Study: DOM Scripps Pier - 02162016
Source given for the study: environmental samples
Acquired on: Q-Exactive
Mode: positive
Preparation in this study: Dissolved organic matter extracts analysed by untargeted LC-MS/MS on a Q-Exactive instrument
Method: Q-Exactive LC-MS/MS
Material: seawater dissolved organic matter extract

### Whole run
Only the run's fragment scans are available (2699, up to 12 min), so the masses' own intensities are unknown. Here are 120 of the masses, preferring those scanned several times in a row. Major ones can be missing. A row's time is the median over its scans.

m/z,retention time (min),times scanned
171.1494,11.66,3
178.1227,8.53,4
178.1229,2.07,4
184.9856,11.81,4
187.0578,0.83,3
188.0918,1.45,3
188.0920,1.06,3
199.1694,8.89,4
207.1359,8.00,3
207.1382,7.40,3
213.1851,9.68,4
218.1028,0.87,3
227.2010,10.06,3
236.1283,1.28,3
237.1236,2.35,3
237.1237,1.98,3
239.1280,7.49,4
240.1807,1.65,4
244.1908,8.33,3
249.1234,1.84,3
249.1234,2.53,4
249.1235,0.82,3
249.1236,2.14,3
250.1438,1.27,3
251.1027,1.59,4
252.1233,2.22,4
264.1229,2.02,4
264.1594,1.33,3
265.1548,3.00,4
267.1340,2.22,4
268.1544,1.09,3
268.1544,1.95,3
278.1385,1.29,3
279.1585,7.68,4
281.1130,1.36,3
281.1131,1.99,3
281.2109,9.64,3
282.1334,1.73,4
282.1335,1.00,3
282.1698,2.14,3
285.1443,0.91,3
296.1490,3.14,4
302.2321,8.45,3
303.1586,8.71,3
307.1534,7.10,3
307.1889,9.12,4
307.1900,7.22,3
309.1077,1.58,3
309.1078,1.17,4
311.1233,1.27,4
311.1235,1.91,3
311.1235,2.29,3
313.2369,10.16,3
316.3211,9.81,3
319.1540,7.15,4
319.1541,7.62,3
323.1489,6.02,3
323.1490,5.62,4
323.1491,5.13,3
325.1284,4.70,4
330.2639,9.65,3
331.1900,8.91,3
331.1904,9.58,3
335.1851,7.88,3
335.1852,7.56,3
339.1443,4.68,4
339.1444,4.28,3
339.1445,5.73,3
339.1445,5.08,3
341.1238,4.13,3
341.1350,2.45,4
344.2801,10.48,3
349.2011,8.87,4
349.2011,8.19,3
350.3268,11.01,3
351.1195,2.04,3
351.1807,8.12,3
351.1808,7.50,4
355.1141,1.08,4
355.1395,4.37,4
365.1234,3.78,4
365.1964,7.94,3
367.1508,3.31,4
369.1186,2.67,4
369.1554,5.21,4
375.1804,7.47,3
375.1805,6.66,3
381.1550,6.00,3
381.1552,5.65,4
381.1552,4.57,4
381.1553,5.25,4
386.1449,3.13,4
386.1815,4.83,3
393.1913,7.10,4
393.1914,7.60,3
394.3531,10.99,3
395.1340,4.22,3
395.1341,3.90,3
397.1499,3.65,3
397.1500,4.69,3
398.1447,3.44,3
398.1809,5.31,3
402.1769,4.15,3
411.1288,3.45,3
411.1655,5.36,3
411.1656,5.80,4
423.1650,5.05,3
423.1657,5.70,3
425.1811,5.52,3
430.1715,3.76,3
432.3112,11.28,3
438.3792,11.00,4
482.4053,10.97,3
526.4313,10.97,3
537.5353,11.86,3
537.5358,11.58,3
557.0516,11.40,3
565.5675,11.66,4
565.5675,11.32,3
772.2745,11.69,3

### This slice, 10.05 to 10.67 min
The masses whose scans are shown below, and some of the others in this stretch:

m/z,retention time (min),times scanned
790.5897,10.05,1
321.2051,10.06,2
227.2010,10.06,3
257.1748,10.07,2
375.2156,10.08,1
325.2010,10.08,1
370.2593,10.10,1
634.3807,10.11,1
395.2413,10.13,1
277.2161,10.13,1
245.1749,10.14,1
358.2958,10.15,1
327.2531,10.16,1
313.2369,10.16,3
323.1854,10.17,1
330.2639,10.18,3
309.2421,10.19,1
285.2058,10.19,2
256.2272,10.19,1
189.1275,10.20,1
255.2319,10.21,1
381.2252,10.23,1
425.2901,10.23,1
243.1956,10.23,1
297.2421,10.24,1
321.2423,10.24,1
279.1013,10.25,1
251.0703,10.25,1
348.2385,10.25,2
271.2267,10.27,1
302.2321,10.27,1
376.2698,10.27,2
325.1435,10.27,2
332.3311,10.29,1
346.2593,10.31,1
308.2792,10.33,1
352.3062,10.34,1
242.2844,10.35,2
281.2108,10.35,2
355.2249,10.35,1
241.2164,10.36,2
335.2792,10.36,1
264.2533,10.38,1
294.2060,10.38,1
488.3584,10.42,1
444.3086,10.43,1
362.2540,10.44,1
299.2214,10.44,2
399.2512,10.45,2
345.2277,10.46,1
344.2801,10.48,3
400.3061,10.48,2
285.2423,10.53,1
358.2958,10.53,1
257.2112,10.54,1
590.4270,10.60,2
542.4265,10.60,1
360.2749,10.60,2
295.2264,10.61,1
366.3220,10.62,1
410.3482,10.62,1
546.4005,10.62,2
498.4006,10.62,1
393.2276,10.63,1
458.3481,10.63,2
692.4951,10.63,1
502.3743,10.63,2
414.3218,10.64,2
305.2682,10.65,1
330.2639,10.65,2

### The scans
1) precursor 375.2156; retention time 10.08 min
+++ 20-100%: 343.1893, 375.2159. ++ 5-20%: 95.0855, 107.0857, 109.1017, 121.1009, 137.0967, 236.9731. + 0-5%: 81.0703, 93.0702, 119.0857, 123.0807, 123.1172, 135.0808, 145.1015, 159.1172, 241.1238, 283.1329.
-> Ion formula C22H31O5+; adduct and structure open.
Annotated peaks:
375.2159 precursor
159.1172 C12H15+
145.1015 C11H13+
137.0967 C9H13O+
135.0808 C9H11O+
123.1172 C9H15+
123.0807 C8H11O+
121.1009 C9H13+
119.0857 C9H11+
109.1017 C8H13+
107.0857 C8H11+
95.0855 C7H11+
93.0702 C7H9+
81.0703 C6H9+

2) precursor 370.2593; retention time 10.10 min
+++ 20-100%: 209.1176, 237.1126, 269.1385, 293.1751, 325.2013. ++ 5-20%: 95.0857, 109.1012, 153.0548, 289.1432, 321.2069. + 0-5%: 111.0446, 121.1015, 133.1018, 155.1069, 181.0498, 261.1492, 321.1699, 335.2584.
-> Tentative composition C20H36NO5+.
Annotated peaks:
325.2013 C18H29O5+ loss of C2H7N
321.2069 C19H29O4+
293.1751 C17H25O4+
269.1385 C14H21O5+
209.1176 C12H17O3+
181.0498 C9H9O4+
155.1069 C9H15O2+
153.0548 C8H9O3+
121.1015 C9H13+
109.1012 C8H13+
95.0857 C7H11+

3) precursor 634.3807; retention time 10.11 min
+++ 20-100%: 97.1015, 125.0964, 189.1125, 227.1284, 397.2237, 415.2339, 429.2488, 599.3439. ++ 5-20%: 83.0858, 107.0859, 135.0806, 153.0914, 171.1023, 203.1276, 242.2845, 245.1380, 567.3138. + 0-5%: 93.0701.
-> Ion C31H56NO12+, likely [M+NH4]+ of C31H52O12; structure open.
Annotated peaks:
599.3439 C31H51O11+ loss of H2O + NH3
429.2488 C22H37O8+
415.2339 C21H35O8+
397.2237 C21H33O7+
245.1380 C12H21O5+
242.2845 C16H36N+
227.1284 C12H19O4+
203.1276 C10H19O4+
189.1125 C9H17O4+
171.1023 C9H15O3+
153.0914 C9H13O2+
135.0806 C9H11O+
125.0964 C8H13O+
107.0859 C8H11+
97.1015 C7H13+
93.0701 C7H9+
83.0858 C6H11+

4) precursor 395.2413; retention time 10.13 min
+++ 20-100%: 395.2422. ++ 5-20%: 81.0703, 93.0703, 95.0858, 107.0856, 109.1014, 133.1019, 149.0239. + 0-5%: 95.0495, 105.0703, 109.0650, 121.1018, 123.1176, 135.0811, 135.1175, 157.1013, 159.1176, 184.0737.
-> Formula only (level 4): C22H34O6, [M+H]+.
Annotated peaks:
395.2422 precursor
159.1176 C12H15+
157.1013 C12H13+
149.0239 C8H5O3+
135.1175 C10H15+
135.0811 C9H11O+
133.1019 C10H13+
123.1176 C9H15+
121.1018 C9H13+
109.1014 C8H13+
109.0650 C7H9O+
107.0856 C8H11+
105.0703 C8H9+
95.0858 C7H11+
95.0495 C6H7O+
93.0703 C7H9+
81.0703 C6H9+

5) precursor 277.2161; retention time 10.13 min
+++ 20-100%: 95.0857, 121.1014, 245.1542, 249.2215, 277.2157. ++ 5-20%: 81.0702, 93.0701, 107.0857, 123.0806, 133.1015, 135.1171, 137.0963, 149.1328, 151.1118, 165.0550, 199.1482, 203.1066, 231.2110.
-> Ion formula C18H29O2+; adduct and structure open.
Annotated peaks:
277.2157 precursor
249.2215 C17H29O+ loss of CO
231.2110 C17H27+ loss of CH2O2
199.1482 C15H19+
151.1118 C10H15O+
149.1328 C11H17+
137.0963 C9H13O+
135.1171 C10H15+
133.1015 C10H13+
123.0806 C8H11O+
121.1014 C9H13+
107.0857 C8H11+
95.0857 C7H11+
93.0701 C7H9+
81.0702 C6H9+

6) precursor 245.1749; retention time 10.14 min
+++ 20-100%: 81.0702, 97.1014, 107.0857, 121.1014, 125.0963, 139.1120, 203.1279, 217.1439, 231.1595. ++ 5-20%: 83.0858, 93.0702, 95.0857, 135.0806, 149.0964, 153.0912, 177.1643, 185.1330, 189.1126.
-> Ion C13H25O4+, likely [M+H]+ of C13H24O4; structure open.
Annotated peaks:
231.1595 C12H23O4+ loss of CH2
217.1439 C11H21O4+ loss of C2H4
203.1279 C10H19O4+ loss of C3H6
189.1126 C9H17O4+ loss of C4H8
149.0964 C10H13O+
139.1120 C9H15O+
125.0963 C8H13O+
121.1014 C9H13+
107.0857 C8H11+
97.1014 C7H13+
95.0857 C7H11+
93.0702 C7H9+
83.0858 C6H11+
81.0702 C6H9+

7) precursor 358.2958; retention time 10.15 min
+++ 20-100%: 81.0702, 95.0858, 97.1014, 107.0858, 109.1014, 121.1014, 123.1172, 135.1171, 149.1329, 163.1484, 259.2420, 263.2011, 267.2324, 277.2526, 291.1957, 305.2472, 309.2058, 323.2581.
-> Ion C20H40NO4+, likely [M+NH4]+ of C20H36O4; structure open.
Annotated peaks:
323.2581 C20H35O3+ loss of H2O + NH3
305.2472 C20H33O2+ loss of 2 H2O + NH3
277.2526 C19H33O+
267.2324 C17H31O2+ loss of C3H9NO2
263.2011 C17H27O2+
259.2420 C19H31+
163.1484 C12H19+
149.1329 C11H17+
135.1171 C10H15+
123.1172 C9H15+
121.1014 C9H13+
109.1014 C8H13+
107.0858 C8H11+
97.1014 C7H13+
95.0858 C7H11+
81.0702 C6H9+

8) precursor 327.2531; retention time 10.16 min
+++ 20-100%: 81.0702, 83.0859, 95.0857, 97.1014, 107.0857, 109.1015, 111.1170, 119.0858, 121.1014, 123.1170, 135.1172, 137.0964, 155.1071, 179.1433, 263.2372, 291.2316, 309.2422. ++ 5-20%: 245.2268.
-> Level 3: related to FA 18:2, with +CH2O2 (+46.0055 Da). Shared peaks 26, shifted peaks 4. Ion C19H35O4+, neutral C19H34O4. The link is tentative.
Annotated peaks:
309.2422 C19H33O3+ loss of H2O
291.2316 C19H31O2+ loss of 2 H2O
263.2372 C18H31O+ loss of CH2O2 + H2O
245.2268 C18H29+
179.1433 C12H19O+
155.1071 C9H15O2+
137.0964 C9H13O+
135.1172 C10H15+
123.1170 C9H15+
121.1014 C9H13+
119.0858 C9H11+
111.1170 C8H15+
109.1015 C8H13+
107.0857 C8H11+
97.1014 C7H13+
95.0857 C7H11+
83.0859 C6H11+
81.0702 C6H9+

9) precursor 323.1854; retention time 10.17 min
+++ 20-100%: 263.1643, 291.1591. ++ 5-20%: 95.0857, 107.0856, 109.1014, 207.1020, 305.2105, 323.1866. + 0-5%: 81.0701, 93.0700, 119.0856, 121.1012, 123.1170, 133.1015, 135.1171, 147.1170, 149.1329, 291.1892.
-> Ion C18H27O5+, likely [M+H]+ of C18H26O5; structure open.
Annotated peaks:
323.1866 precursor
291.1591 C17H23O4+ loss of CH4O
263.1643 C16H23O3+ loss of C2H4O2
207.1020 C12H15O3+
121.1012 C9H13+
109.1014 C8H13+
107.0856 C8H11+
95.0857 C7H11+
81.0701 C6H9+

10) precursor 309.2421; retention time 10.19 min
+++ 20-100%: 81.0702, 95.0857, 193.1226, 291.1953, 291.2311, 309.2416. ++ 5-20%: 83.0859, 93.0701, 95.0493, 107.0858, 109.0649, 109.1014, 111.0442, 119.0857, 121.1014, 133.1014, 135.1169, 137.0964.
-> Ion formula C19H33O3+; adduct and structure open.
Annotated peaks:
309.2416 precursor
193.1226 C12H17O2+
137.0964 C9H13O+
135.1169 C10H15+
133.1014 C10H13+
121.1014 C9H13+
119.0857 C9H11+
111.0442 C6H7O2+
109.1014 C8H13+
109.0649 C7H9O+
107.0858 C8H11+
95.0857 C7H11+
95.0493 C6H7O+
93.0701 C7H9+
83.0859 C6H11+
81.0702 C6H9+

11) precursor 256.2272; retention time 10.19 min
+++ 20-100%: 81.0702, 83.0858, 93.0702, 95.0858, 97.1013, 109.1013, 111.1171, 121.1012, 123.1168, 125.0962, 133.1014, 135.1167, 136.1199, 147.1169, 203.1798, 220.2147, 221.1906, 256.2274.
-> Ion formula C15H30NO2+; adduct and structure open.
Annotated peaks:
256.2274 precursor
221.1906 C15H25O+ loss of H2O + NH3
203.1798 C15H23+ loss of 2 H2O + NH3
135.1167 C10H15+
133.1014 C10H13+
125.0962 C8H13O+
123.1168 C9H15+
121.1012 C9H13+
111.1171 C8H15+
109.1013 C8H13+
97.1013 C7H13+
95.0858 C7H11+
93.0702 C7H9+
83.0858 C6H11+
81.0702 C6H9+

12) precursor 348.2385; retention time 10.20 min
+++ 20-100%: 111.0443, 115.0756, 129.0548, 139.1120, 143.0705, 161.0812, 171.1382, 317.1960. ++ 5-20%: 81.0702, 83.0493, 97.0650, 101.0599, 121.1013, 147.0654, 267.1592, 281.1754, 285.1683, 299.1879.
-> Ion C17H34NO6+, likely [M+NH4]+ of C17H30O6; structure open. Likely class: Fatty Acyls.
Annotated peaks:
317.1960 C16H29O6+ loss of CH5N
281.1754 C16H25O4+
267.1592 C15H23O4+
171.1382 C10H19O2+
161.0812 C7H13O4+
147.0654 C6H11O4+
143.0705 C7H11O3+
139.1120 C9H15O+
129.0548 C6H9O3+
121.1013 C9H13+
115.0756 C6H11O2+
111.0443 C6H7O2+
101.0599 C5H9O2+
97.0650 C6H9O+
83.0493 C5H7O+
81.0702 C6H9+

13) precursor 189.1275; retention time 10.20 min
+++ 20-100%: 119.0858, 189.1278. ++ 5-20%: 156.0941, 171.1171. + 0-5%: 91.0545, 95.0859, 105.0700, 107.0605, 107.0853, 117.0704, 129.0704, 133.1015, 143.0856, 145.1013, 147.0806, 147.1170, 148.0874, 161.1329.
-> Ion formula C13H17O+; adduct and structure open.
Annotated peaks:
189.1278 precursor
171.1171 C13H15+ loss of H2O
161.1329 C12H17+ loss of CO
156.0941 C12H12+•
147.1170 C11H15+ loss of C2H2O
147.0806 C10H11O+ loss of C3H6
145.1013 C11H13+ loss of C2H4O
143.0856 C11H11+ loss of C2H6O
133.1015 C10H13+ loss of C3H4O
129.0704 C10H9+ loss of C3H8O
119.0858 C9H11+ loss of C4H6O
117.0704 C9H9+ loss of C4H8O
107.0853 C8H11+ loss of C5H6O
105.0700 C8H9+ loss of C5H8O
91.0545 C7H7+ loss of C6H10O

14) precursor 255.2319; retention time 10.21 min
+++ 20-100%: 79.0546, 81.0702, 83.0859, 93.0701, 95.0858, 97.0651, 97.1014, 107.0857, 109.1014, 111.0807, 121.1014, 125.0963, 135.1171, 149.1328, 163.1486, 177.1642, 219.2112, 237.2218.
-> Ion formula C16H31O2+; adduct and structure open. Likely class: Fatty Acyls.
Annotated peaks:
237.2218 C16H29O+ loss of H2O
219.2112 C16H27+ loss of 2 H2O
177.1642 C13H21+
135.1171 C10H15+
125.0963 C8H13O+
121.1014 C9H13+
111.0807 C7H11O+
109.1014 C8H13+
107.0857 C8H11+
97.1014 C7H13+
97.0651 C6H9O+
95.0858 C7H11+
93.0701 C7H9+
83.0859 C6H11+
81.0702 C6H9+
79.0546 C6H7+

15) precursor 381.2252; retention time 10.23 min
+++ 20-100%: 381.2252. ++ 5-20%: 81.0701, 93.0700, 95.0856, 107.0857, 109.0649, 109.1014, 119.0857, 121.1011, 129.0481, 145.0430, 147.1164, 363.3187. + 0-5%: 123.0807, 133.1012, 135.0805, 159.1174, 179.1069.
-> Ion C19H34NaO6+, likely [M+Na]+ of C19H34O6; structure open. Likely class: Fatty Acyls. This ion alone may not settle the call.
Annotated peaks:
381.2252 precursor
179.1069 C11H15O2+
159.1174 C12H15+
147.1164 C11H15+
135.0805 C9H11O+
133.1012 C10H13+
123.0807 C8H11O+
121.1011 C9H13+
119.0857 C9H11+
109.1014 C8H13+
109.0649 C7H9O+
107.0857 C8H11+
95.0856 C7H11+
93.0700 C7H9+
81.0701 C6H9+

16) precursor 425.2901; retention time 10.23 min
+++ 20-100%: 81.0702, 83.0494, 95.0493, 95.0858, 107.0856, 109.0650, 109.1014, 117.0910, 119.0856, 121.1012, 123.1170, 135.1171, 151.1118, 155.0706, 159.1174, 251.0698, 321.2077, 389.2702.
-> Ion formula C24H41O6+; adduct and structure open.
Annotated peaks:
389.2702 C24H37O4+ loss of 2 H2O
321.2077 C19H29O4+
159.1174 C12H15+
155.0706 C8H11O3+
151.1118 C10H15O+
135.1171 C10H15+
123.1170 C9H15+
121.1012 C9H13+
119.0856 C9H11+
117.0910 C6H13O2+
109.1014 C8H13+
109.0650 C7H9O+
107.0856 C8H11+
95.0858 C7H11+
95.0493 C6H7O+
83.0494 C5H7O+
81.0702 C6H9+

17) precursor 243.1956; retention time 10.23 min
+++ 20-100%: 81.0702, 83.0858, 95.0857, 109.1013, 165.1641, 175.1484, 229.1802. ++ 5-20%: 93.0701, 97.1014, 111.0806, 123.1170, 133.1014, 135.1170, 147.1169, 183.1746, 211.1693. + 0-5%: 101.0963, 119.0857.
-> Ion C14H27O3+, likely [M+H]+ of C14H26O3; structure open.
Annotated peaks:
229.1802 C13H25O3+ loss of CH2
211.1693 C13H23O2+ loss of CH4O
183.1746 C12H23O+ loss of C2H4O2
175.1484 C13H19+
165.1641 C12H21+ loss of C2H6O3
147.1169 C11H15+
133.1014 C10H13+
123.1170 C9H15+
119.0857 C9H11+
111.0806 C7H11O+
109.1013 C8H13+
101.0963 C6H13O+
97.1014 C7H13+
95.0857 C7H11+
93.0701 C7H9+
83.0858 C6H11+
81.0702 C6H9+
Possible structures for C14H26O3 [M+H]+ (probability):
methyl 11-oxotridecanoate, CCC(=O)CCCCCCCCCC(=O)OC (0.14)
not listed (0.86)

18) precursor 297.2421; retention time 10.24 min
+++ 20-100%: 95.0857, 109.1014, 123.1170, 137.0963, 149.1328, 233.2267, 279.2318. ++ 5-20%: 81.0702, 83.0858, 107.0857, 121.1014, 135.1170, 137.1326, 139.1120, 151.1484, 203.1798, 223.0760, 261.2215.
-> Ion C18H33O3+, likely [M+H]+ of C18H32O3; structure open.
Annotated peaks:
279.2318 C18H31O2+ loss of H2O
261.2215 C18H29O+ loss of 2 H2O
233.2267 C17H29+ loss of CH2O2 + H2O
203.1798 C15H23+
151.1484 C11H19+
149.1328 C11H17+
139.1120 C9H15O+
137.1326 C10H17+
137.0963 C9H13O+
135.1170 C10H15+
123.1170 C9H15+
121.1014 C9H13+
109.1014 C8H13+
107.0857 C8H11+
95.0857 C7H11+
83.0858 C6H11+
81.0702 C6H9+

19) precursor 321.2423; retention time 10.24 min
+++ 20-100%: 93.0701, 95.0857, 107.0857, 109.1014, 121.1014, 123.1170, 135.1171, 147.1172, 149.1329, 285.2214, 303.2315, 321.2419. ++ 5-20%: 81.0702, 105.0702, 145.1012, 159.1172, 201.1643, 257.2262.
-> Ion C20H33O3+, likely [M+H]+ of C20H32O3; structure open. Likely class: Prenol lipids.
Annotated peaks:
321.2419 precursor
303.2315 C20H31O2+ loss of H2O
285.2214 C20H29O+ loss of 2 H2O
257.2262 C19H29+ loss of CH2O2 + H2O
201.1643 C15H21+
159.1172 C12H15+
149.1329 C11H17+
147.1172 C11H15+
145.1012 C11H13+
135.1171 C10H15+
123.1170 C9H15+
121.1014 C9H13+
109.1014 C8H13+
107.0857 C8H11+
105.0702 C8H9+
95.0857 C7H11+
93.0701 C7H9+
81.0702 C6H9+

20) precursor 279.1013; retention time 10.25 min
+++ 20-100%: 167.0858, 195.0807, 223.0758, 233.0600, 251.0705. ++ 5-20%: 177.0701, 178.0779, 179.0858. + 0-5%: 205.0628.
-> Ion C18H15O3+, likely [M+H]+ of C18H14O3; structure open.
Annotated peaks:
251.0705 C16H11O3+ loss of C2H4
233.0600 C16H9O2+ loss of C2H6O
223.0758 C15H11O2+ loss of C3H4O
195.0807 C14H11O+ loss of C4H4O2
179.0858 C14H11+
177.0701 C14H9+
167.0858 C13H11+
Possible structures for C18H14O3 [M+H]+ (probability):
2-ethoxy-3-phenylnaphthalene-1,4-dione, CCOC1=C(c2ccccc2)C(=O)c2ccccc2C1=O (0.34)
2-ethoxy-6-phenylnaphthalene-1,4-dione, CCOC1=CC(=O)c2cc(-c3ccccc3)ccc2C1=O (0.12)
2-(4-ethoxyphenyl)naphthalene-1,4-dione, CCOc1ccc(C2=CC(=O)c3ccccc3C2=O)cc1 (0.05)
2-ethoxy-5-phenylnaphthalene-1,4-dione, CCOC1=CC(=O)c2c(cccc2-c2ccccc2)C1=O (0.03)
not listed (0.46)

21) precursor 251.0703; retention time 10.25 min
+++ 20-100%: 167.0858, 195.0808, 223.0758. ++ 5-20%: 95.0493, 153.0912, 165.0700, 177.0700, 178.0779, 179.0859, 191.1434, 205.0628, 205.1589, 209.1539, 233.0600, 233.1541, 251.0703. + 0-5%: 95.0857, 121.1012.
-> Ion formula C16H11O3+; adduct and structure open.
Annotated peaks:
251.0703 precursor
233.0600 C16H9O2+ loss of H2O
223.0758 C15H11O2+ loss of CO
195.0808 C14H11O+ loss of C2O2
179.0859 C14H11+ loss of C2O3
178.0779 C14H10+•
177.0700 C14H9+ loss of C2H2O3
167.0858 C13H11+ loss of C3O3
165.0700 C13H9+ loss of C3H2O3

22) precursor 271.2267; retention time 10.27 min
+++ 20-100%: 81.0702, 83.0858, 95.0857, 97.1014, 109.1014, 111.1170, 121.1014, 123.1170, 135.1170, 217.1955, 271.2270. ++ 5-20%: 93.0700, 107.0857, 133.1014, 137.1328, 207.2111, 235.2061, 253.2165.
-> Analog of 12-Hydroxy lauric acid (O=C(O)CCCCCCCCCCCO); mass difference +54.0470, +C4H6. (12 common, 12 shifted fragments) So [M+H]+ of C16H30O3. Treat the relationship as a lead only.
Annotated peaks:
271.2270 precursor
253.2165 C16H29O2+ loss of H2O
235.2061 C16H27O+ loss of 2 H2O
217.1955 C16H25+ loss of 3 H2O
137.1328 C10H17+
135.1170 C10H15+
133.1014 C10H13+
123.1170 C9H15+
121.1014 C9H13+
111.1170 C8H15+
109.1014 C8H13+
107.0857 C8H11+
97.1014 C7H13+
95.0857 C7H11+
93.0700 C7H9+
83.0858 C6H11+
81.0702 C6H9+

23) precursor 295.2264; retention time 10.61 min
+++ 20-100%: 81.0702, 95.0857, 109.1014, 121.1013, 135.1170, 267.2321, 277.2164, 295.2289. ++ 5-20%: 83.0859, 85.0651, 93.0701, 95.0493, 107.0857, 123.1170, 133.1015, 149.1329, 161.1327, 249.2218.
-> Ion formula C18H31O3+; adduct and structure open.
Annotated peaks:
295.2289 precursor
277.2164 C18H29O2+ loss of H2O
267.2321 C17H31O2+ loss of CO
249.2218 C17H29O+ loss of CH2O2
161.1327 C12H17+
149.1329 C11H17+
135.1170 C10H15+
133.1015 C10H13+
123.1170 C9H15+
121.1013 C9H13+
109.1014 C8H13+
107.0857 C8H11+
95.0857 C7H11+
95.0493 C6H7O+
93.0701 C7H9+
85.0651 C5H9O+
83.0859 C6H11+
81.0702 C6H9+

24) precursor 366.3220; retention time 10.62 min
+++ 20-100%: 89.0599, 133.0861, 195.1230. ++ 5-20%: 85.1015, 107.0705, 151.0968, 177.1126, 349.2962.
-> Ion C19H44NO5+, likely [M+NH4]+ of C19H40O5; structure open. Likely class: Organooxygen compounds.
Annotated peaks:
349.2962 C19H41O5+ loss of NH3
195.1230 C8H19O5+
151.0968 C6H15O4+
107.0705 C4H11O3+
85.1015 C6H13+
Possible structures for C19H40O5 [M+NH4]+ (probability):
2-[2-[2-(2-undecoxyethoxy)ethoxy]ethoxy]ethanol, CCCCCCCCCCCOCCOCCOCCOCCO (0.49)
not listed (0.51)

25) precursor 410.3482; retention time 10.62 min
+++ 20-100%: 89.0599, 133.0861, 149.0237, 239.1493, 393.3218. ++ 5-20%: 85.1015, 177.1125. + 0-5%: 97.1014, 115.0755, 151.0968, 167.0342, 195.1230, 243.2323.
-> Ion C21H48NO6+, likely [M+NH4]+ of C21H44O6; structure open. Likely class: Organooxygen compounds.
Annotated peaks:
393.3218 C21H45O6+ loss of NH3
239.1493 C10H23O6+
151.0968 C6H15O4+
115.0755 C6H11O2+
85.1015 C6H13+
Possible structures for C21H44O6 [M+NH4]+ (probability):
2-[2-[2-[2-(2-undecoxyethoxy)ethoxy]ethoxy]ethoxy]ethanol, CCCCCCCCCCCOCCOCCOCCOCCOCCO (0.46)
CC(C)CCCCCCCCOCCOCCOCCOCCOCCO (0.04)
not listed (0.50)

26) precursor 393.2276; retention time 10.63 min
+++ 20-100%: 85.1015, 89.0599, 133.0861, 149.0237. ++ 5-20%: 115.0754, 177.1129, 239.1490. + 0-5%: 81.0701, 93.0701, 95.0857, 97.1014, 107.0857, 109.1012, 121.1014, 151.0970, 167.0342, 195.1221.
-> Ion C22H33O6+, likely [M+H]+ of C22H32O6; structure open.
Annotated peaks:
239.1490 C10H23O6+
167.0342 C8H7O4+
149.0237 C8H5O3+
115.0754 C6H11O2+
109.1012 C8H13+
97.1014 C7H13+
95.0857 C7H11+
85.1015 C6H13+

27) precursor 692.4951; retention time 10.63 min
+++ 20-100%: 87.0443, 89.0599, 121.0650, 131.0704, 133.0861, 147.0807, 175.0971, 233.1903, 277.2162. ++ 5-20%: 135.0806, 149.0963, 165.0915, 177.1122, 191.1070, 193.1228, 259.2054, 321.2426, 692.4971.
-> Ion C36H70NO11+, likely [M+NH4]+ of C36H66O11; structure open.
Annotated peaks:
692.4971 precursor
321.2426 C20H33O3+
277.2162 C18H29O2+
259.2054 C18H27O+
233.1903 C16H25O+
193.1228 C12H17O2+
191.1070 C12H15O2+
177.1122 C8H17O4+
175.0971 C8H15O4+
165.0915 C10H13O2+
149.0963 C10H13O+
147.0807 C10H11O+
135.0806 C9H11O+
133.0861 C6H13O3+
131.0704 C6H11O3+
121.0650 C8H9O+
89.0599 C4H9O2+
87.0443 C4H7O2+
Possible structures for C36H66O11 [M+NH4]+ (probability):
CCCCCCCCCc1ccc(OCCOCCOCCOCCOCCOCCOCCOCCOCCOCCOC)cc1 (0.10)
not listed (0.90)

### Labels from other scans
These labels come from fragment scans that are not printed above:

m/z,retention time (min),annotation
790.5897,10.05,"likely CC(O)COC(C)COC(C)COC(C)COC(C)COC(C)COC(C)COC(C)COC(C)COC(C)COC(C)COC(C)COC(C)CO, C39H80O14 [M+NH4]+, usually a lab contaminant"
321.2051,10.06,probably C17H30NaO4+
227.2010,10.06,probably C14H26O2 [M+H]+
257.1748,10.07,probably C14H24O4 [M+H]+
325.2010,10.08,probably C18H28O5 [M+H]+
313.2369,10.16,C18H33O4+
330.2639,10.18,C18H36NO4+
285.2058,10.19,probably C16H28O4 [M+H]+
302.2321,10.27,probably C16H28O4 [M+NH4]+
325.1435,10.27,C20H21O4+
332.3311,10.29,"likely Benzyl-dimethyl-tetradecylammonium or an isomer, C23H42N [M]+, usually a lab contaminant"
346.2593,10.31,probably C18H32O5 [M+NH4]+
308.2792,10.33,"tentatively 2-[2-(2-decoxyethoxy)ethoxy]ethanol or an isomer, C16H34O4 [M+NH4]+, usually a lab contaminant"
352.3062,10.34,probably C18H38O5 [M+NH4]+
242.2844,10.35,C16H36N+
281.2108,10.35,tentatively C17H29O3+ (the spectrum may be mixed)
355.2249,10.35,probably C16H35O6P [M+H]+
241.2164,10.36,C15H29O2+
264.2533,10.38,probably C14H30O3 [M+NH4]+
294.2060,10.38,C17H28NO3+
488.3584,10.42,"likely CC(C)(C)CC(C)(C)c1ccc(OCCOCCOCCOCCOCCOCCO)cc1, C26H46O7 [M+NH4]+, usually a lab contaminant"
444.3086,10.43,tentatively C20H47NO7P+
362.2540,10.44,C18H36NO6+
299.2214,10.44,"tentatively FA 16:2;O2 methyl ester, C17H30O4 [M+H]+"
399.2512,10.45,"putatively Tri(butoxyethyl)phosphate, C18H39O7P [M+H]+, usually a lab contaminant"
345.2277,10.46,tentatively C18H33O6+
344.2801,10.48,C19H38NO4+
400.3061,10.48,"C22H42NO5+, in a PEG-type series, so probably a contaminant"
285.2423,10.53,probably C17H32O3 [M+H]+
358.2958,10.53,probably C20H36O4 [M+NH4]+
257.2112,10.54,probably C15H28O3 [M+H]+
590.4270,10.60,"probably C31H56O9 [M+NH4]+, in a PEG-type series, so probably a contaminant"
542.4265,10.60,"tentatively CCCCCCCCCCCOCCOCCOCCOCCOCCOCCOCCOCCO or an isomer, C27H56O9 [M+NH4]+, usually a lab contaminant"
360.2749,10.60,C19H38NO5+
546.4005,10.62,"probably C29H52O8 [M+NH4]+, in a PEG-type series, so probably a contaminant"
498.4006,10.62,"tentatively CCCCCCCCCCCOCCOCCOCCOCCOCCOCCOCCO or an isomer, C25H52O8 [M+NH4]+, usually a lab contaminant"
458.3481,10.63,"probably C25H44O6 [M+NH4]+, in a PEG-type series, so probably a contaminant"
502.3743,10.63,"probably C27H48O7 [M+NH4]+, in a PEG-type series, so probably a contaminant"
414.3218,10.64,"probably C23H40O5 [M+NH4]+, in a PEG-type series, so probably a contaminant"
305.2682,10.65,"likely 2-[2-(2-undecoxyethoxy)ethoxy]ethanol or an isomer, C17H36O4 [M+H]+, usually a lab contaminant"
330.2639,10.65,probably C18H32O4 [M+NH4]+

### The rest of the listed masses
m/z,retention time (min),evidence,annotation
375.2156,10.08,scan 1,C22H31O5+
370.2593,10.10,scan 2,tentatively C20H36NO5+
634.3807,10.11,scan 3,probably C31H52O12 [M+NH4]+
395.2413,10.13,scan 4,probably C22H34O6 [M+H]+
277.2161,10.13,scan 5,C18H29O2+
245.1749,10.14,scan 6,probably C13H24O4 [M+H]+
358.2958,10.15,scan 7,probably C20H36O4 [M+NH4]+
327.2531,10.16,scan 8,C19H35O4+
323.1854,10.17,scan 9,probably C18H26O5 [M+H]+
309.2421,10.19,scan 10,C19H33O3+
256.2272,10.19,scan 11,C15H30NO2+
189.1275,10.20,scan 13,C13H17O+
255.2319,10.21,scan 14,C16H31O2+
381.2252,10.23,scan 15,probably C19H34O6 [M+Na]+
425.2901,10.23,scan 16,C24H41O6+
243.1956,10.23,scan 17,probably C14H26O3 [M+H]+
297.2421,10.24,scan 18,probably C18H32O3 [M+H]+
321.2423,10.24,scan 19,probably C20H32O3 [M+H]+
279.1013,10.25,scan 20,probably C18H14O3 [M+H]+
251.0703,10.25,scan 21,C16H11O3+
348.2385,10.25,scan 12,probably C17H30O6 [M+NH4]+
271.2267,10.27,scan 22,probably C16H30O3 [M+H]+
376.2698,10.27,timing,probably [M+NH4]+ of the molecule that gives 381.2252 (C19H34O6)
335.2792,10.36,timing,probably [M+H]+ of the molecule that gives 352.3062 (C18H38O5)
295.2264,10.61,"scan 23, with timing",probably [M+H-H2O]+ of the molecule that gives 330.2639 (C18H32O4)
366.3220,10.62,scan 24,"probably C19H40O5 [M+NH4]+, in a PEG-type series, so probably a contaminant"
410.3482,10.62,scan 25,"probably C21H44O6 [M+NH4]+, in a PEG-type series, so probably a contaminant"
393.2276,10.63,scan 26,probably C22H32O6 [M+H]+
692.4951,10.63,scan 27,"probably C36H66O11 [M+NH4]+, in a PEG-type series, so probably a contaminant"

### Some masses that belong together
- At 10.23 min, 2 masses probably come from one molecule, C19H34O6: 381.2252 [M+Na]+ and 376.2698 [M+NH4]+.
- At 10.34 min, 2 masses probably come from one molecule, C18H38O5: 352.3062 [M+NH4]+ and 335.2792 [M+H]+.
- At 10.65 min, 2 masses probably come from one molecule, C18H32O4: 330.2639 [M+NH4]+ and 295.2264 [M+H-H2O]+.